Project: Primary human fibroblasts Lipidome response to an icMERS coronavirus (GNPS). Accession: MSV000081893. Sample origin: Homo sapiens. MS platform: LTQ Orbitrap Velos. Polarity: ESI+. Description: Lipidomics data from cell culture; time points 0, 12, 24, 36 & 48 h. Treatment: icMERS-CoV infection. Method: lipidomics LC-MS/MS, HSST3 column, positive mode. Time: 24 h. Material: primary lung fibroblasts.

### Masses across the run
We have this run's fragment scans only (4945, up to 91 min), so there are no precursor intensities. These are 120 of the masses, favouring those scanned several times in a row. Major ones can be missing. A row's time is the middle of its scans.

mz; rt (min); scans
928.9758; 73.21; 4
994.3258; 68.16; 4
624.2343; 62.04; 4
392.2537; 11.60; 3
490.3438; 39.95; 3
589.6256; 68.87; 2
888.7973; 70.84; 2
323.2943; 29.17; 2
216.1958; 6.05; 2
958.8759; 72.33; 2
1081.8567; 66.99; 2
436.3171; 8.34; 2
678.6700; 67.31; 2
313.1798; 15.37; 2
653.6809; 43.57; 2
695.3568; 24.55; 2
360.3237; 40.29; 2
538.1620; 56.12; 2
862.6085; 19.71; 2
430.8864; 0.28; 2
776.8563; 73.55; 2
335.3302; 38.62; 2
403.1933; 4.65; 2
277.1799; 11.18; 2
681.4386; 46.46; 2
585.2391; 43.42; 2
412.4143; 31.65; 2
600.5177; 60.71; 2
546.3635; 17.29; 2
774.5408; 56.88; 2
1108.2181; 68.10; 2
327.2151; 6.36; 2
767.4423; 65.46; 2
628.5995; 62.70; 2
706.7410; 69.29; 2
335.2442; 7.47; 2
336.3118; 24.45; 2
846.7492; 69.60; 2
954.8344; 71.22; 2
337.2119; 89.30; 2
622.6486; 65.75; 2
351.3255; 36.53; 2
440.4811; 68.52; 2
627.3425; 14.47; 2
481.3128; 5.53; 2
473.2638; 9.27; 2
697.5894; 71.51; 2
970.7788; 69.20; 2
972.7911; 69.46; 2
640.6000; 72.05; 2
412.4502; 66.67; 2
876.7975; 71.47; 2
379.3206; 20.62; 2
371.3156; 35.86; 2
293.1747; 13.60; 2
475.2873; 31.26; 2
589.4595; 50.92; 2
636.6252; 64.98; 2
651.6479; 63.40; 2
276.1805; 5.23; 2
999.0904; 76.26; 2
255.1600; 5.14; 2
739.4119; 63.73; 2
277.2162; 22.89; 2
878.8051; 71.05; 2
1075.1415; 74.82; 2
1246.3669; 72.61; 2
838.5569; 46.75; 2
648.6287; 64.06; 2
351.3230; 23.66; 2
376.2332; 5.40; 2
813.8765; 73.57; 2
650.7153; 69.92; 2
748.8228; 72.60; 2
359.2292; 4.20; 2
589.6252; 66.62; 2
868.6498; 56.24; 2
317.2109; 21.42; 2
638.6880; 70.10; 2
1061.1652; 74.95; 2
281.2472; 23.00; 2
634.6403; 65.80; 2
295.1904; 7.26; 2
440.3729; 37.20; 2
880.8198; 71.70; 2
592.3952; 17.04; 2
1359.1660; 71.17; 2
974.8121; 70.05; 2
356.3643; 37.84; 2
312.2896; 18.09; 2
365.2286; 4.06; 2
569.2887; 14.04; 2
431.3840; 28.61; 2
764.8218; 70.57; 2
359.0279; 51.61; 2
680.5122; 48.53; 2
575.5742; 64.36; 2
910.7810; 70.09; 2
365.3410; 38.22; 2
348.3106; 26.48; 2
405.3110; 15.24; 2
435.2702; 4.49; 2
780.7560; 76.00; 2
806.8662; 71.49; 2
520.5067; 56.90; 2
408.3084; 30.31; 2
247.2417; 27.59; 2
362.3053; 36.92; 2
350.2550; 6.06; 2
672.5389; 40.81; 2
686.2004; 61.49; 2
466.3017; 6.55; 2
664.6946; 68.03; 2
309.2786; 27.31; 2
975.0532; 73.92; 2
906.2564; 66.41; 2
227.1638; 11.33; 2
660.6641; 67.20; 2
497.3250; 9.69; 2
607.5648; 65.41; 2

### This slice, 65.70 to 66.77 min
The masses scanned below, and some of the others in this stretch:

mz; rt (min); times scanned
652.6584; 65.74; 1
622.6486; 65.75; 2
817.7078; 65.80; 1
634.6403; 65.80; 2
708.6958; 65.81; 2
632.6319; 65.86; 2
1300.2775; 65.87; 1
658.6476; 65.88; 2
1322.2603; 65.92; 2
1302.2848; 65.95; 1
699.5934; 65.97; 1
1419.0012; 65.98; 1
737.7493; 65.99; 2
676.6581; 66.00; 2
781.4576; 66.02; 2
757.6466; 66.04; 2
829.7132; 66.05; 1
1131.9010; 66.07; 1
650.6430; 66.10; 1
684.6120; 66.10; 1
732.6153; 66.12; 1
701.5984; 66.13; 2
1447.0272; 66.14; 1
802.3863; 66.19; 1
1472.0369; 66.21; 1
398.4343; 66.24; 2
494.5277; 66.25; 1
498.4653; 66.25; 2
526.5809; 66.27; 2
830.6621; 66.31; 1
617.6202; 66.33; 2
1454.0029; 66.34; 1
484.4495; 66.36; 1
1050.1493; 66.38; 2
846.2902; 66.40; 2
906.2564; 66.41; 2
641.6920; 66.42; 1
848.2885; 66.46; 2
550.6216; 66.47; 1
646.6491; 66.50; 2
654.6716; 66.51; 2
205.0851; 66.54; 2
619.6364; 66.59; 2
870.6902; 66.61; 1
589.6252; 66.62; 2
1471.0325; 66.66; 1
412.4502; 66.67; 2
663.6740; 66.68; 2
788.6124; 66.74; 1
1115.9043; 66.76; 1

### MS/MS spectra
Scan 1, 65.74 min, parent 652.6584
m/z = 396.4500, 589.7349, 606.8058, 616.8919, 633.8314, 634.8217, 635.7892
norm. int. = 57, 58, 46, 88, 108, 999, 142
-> Reads as inorganic or metal-containing ion. A better scan would help confirm this. (p = 0.73)

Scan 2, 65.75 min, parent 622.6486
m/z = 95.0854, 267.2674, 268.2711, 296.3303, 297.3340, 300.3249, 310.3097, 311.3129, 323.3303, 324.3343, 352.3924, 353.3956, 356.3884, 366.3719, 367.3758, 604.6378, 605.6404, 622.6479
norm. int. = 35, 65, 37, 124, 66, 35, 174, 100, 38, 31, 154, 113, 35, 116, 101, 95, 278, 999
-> The ion is C41H84NO2+. (p = 0.94).
Fragment ions:
95.0854: C7H11+
267.2674: C18H35O+
296.3303: C20H42N+
300.3249: C19H42NO+
310.3097: C20H40NO+
323.3303: C22H43O+
352.3924: C24H50N+
356.3884: C23H50NO+
366.3719: C24H48NO+
604.6378: C41H82NO+ (H2O lost)
622.6479: C41H84NO2+ (precursor)

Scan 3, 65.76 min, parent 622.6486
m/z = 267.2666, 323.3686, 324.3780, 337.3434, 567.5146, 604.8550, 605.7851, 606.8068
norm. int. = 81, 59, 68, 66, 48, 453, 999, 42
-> The ion is C41H84NO2+. A better scan would help confirm this.

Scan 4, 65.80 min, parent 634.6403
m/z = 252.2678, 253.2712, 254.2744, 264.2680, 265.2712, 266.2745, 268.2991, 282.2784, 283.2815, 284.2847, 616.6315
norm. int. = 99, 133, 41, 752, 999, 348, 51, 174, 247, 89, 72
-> Tentative composition C42H82NO2+. What was isolated is the M+2 isotope of that ion.

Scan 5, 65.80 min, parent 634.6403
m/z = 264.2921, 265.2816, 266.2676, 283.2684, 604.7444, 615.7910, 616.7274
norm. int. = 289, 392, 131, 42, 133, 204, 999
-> Tentative composition C42H82NO2+. What was isolated is the M+2 isotope of that ion.

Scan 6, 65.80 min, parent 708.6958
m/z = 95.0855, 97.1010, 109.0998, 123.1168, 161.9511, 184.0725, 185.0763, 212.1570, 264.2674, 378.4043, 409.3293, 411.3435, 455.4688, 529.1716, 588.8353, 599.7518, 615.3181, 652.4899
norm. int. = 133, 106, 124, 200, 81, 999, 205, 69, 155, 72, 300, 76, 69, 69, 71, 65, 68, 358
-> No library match. No formula scored well. By mass alone: 123.1168 C9H15+, 97.1010 C7H13+, 95.0855 C7H11+.

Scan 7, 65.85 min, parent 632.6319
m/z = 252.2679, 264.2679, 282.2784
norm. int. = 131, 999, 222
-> Level 3: Cer 18:1;O2/24:0 | C42H83NO3 | [M+H-H2O]+.
Fragment ions:
252.2679: C17H34N+
264.2679: C18H34N+
282.2784: C18H36NO+

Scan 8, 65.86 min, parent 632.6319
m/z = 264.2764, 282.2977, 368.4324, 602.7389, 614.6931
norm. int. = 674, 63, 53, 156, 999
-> Tentative composition C42H82NO2+. A better scan would help confirm this. Much of the strong signal is not assigned to this ion.

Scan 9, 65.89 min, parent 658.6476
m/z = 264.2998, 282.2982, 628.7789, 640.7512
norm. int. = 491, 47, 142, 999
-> The ion is C44H84NO2+. A better scan would help confirm this. Much of the strong signal is not assigned to this ion.

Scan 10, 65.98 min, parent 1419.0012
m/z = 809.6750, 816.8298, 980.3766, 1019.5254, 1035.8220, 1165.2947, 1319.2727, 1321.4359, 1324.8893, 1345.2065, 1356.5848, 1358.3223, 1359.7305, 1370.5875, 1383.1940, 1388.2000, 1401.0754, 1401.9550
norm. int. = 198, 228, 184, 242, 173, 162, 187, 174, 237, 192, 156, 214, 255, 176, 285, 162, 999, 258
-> Tentative composition C77H146NO17P2+. Much of the strong signal is not assigned to this ion.

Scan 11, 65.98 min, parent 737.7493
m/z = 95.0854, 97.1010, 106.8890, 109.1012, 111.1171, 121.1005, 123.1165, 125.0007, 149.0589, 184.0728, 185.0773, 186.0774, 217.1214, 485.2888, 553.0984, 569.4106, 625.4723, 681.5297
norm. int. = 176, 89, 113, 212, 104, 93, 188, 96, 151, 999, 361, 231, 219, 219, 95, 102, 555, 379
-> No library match. No formula scored well. By mass alone: 123.1165 C9H15+, 111.1171 C8H15+, 109.1012 C8H13+, 97.1010 C7H13+, 95.0854 C7H11+.

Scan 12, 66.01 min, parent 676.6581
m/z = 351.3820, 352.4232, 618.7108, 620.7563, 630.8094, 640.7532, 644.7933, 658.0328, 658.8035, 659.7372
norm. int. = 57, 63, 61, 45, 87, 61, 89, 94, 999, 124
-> Tentative composition C44H86NO3+. A better scan would help confirm this.

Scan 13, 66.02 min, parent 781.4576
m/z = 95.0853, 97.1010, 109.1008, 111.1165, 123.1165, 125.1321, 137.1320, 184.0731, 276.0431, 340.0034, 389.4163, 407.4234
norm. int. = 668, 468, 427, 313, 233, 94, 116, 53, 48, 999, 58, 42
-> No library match. No formula scored well. By mass alone: 137.1320 C10H17+, 125.1321 C9H17+, 123.1165 C9H15+, 111.1165 C8H15+, 109.1008 C8H13+, 97.1010 C7H13+, 95.0853 C7H11+.

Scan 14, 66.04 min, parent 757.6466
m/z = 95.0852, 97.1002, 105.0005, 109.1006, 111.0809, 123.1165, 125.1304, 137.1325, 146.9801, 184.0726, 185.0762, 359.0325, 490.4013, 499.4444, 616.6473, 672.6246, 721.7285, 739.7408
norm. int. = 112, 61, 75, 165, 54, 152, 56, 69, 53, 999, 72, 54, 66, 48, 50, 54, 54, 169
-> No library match. No formula scored well. By mass alone: 137.1325 C10H17+, 123.1165 C9H15+, 97.1002 C7H13+, 95.0852 C7H11+.

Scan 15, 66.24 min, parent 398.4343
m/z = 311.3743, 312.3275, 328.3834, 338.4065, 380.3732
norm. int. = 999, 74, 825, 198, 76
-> Tentative composition C26H56NO+. A better scan would help confirm this. Much of the strong signal is not assigned to this ion.

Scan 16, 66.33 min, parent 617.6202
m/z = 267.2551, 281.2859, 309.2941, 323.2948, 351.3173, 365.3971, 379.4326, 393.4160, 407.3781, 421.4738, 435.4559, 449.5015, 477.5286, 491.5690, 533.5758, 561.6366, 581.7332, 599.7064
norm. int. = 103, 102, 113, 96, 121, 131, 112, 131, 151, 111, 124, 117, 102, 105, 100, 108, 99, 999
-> Tentative composition C42H81O2+. Another ion of the same compound would help confirm this.

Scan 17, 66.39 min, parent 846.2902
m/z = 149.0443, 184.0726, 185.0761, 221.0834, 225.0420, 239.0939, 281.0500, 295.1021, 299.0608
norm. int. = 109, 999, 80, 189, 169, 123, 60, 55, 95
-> Reads as siloxane background ion. (p = 0.95)

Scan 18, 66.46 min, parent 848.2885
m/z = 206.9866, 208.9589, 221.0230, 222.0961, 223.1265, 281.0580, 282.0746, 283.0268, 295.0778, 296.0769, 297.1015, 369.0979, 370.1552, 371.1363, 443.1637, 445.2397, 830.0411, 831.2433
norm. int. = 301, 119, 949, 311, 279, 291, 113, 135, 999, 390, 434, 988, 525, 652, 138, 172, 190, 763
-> Reads as siloxane background ion. A better scan would help confirm this. (p = 0.93)

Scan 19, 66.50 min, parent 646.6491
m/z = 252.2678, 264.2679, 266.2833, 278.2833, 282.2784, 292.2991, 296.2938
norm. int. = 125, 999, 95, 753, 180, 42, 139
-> Cer 43:1;O2, C43H85NO3, [M+H-H2O]+; ceramide by its class-specific fragments. Sum composition; the individual chains are not resolved.
Fragment ions:
252.2678: C17H34N+
264.2679: C18H34N+
266.2833: C18H36N+
278.2833: C19H36N+
282.2784: C18H36NO+
292.2991: C20H38N+
296.2938: C19H38NO+

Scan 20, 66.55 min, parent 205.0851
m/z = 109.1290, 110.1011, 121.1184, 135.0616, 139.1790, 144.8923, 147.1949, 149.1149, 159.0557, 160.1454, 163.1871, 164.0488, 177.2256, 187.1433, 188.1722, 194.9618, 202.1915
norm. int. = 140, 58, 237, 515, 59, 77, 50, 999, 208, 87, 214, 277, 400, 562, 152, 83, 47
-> The ion is C12H13O3+. A better scan would help confirm this. Much of the strong signal is not assigned to this ion.

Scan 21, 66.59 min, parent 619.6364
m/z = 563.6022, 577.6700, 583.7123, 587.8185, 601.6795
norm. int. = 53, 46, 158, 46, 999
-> The ion is C42H83O2+. A better scan would help confirm this.

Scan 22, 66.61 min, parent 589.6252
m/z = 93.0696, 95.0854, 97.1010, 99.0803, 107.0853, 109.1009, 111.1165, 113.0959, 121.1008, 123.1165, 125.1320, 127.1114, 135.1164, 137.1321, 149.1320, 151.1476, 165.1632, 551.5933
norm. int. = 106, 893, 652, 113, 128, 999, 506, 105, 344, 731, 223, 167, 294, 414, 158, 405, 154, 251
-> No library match. Ranked ion formulas (unconfirmed): C41H81O+ 0.50. If right, neutral C41H80O, [M+H]+. Under C41H81O+: assigned ions: 165.1632 C12H21+, 151.1476 C11H19+, 149.1320 C11H17+, 137.1321 C10H17+, 135.1164 C10H15+, 127.1114 C8H15O+, 125.1320 C9H17+, 123.1165 C9H15+, 121.1008 C9H13+, 113.0959 C7H13O+, 111.1165 C8H15+, 109.1009 C8H13+, 107.0853 C8H11+, 99.0803 C6H11O+, 97.1010 C7H13+, 95.0854 C7H11+, 93.0696 C7H9+.

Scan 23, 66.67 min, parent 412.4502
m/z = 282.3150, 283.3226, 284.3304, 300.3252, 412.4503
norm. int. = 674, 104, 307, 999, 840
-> Ion C27H58NO+, likely [M]+ of C27H58NO; structure open. (p = 0.92). Likely class: Organonitrogen compounds.
Fragment ions:
282.3150: C19H40N+
284.3304: C19H42N+
300.3252: C19H42NO+
412.4503: C27H58NO+ (precursor)

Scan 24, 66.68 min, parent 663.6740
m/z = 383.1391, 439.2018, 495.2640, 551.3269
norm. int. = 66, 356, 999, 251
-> Tentative composition C43H87N2O2+. Another ion of the same compound would help confirm this. Much of the strong signal is not assigned to this ion.

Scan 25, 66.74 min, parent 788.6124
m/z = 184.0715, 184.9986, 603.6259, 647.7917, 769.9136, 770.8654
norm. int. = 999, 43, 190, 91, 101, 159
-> phosphatidylcholine; PC 36:1; C44H86NO8P; [M+H]+. Sum composition; the individual chains are not resolved.
Fragment ions:
184.0715: C5H15NO4P+
184.9986: C7H6O4P+

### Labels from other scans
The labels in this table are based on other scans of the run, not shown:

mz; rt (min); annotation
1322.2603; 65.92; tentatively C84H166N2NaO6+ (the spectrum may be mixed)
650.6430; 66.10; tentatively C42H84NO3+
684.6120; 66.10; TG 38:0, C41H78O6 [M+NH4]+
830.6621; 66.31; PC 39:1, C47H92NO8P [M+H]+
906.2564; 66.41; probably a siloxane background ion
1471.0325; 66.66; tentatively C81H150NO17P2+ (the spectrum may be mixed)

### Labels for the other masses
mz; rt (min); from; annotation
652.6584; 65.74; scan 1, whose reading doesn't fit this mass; not assigned
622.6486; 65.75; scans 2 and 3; C41H84NO2+
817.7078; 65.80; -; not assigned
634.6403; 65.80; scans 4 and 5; perhaps an isotope peak of C42H82NO2+
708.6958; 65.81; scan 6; not assigned
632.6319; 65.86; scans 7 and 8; Cer 18:1;O2/24:0, C42H83NO3 [M+H-H2O]+
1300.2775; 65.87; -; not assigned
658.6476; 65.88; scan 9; probably C44H84NO2+ (the spectrum may be mixed)
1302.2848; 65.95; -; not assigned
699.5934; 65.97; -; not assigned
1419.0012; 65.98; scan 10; tentatively C77H146NO17P2+ (the spectrum may be mixed)
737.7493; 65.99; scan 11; not assigned
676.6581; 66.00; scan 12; tentatively C44H86NO3+
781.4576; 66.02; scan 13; not assigned
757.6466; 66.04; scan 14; not assigned
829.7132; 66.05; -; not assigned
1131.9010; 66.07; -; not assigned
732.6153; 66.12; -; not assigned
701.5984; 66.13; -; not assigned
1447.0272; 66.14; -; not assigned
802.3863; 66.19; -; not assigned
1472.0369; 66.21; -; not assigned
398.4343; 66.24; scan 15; tentatively C26H56NO+ (the spectrum may be mixed)
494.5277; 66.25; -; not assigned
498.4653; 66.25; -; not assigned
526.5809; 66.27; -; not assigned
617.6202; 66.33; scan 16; tentatively C42H81O2+
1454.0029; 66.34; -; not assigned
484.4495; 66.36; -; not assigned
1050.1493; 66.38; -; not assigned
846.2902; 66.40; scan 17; probably a siloxane background ion
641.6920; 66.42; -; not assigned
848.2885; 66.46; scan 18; probably a siloxane background ion
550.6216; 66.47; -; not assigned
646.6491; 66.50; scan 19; Cer 43:1;O2, C43H85NO3 [M+H-H2O]+
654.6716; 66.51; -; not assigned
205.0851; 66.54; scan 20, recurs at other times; probably C12H13O3+ (the spectrum may be mixed) (perhaps background, or a peak's tail)
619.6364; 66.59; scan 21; probably C42H83O2+
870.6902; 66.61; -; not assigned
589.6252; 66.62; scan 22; not assigned
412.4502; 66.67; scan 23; probably C27H58NO [M]+
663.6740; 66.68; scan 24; tentatively C43H87N2O2+ (the spectrum may be mixed)
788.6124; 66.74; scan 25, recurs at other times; PC 36:1, C44H86NO8P [M+H]+ (perhaps background, or a peak's tail)
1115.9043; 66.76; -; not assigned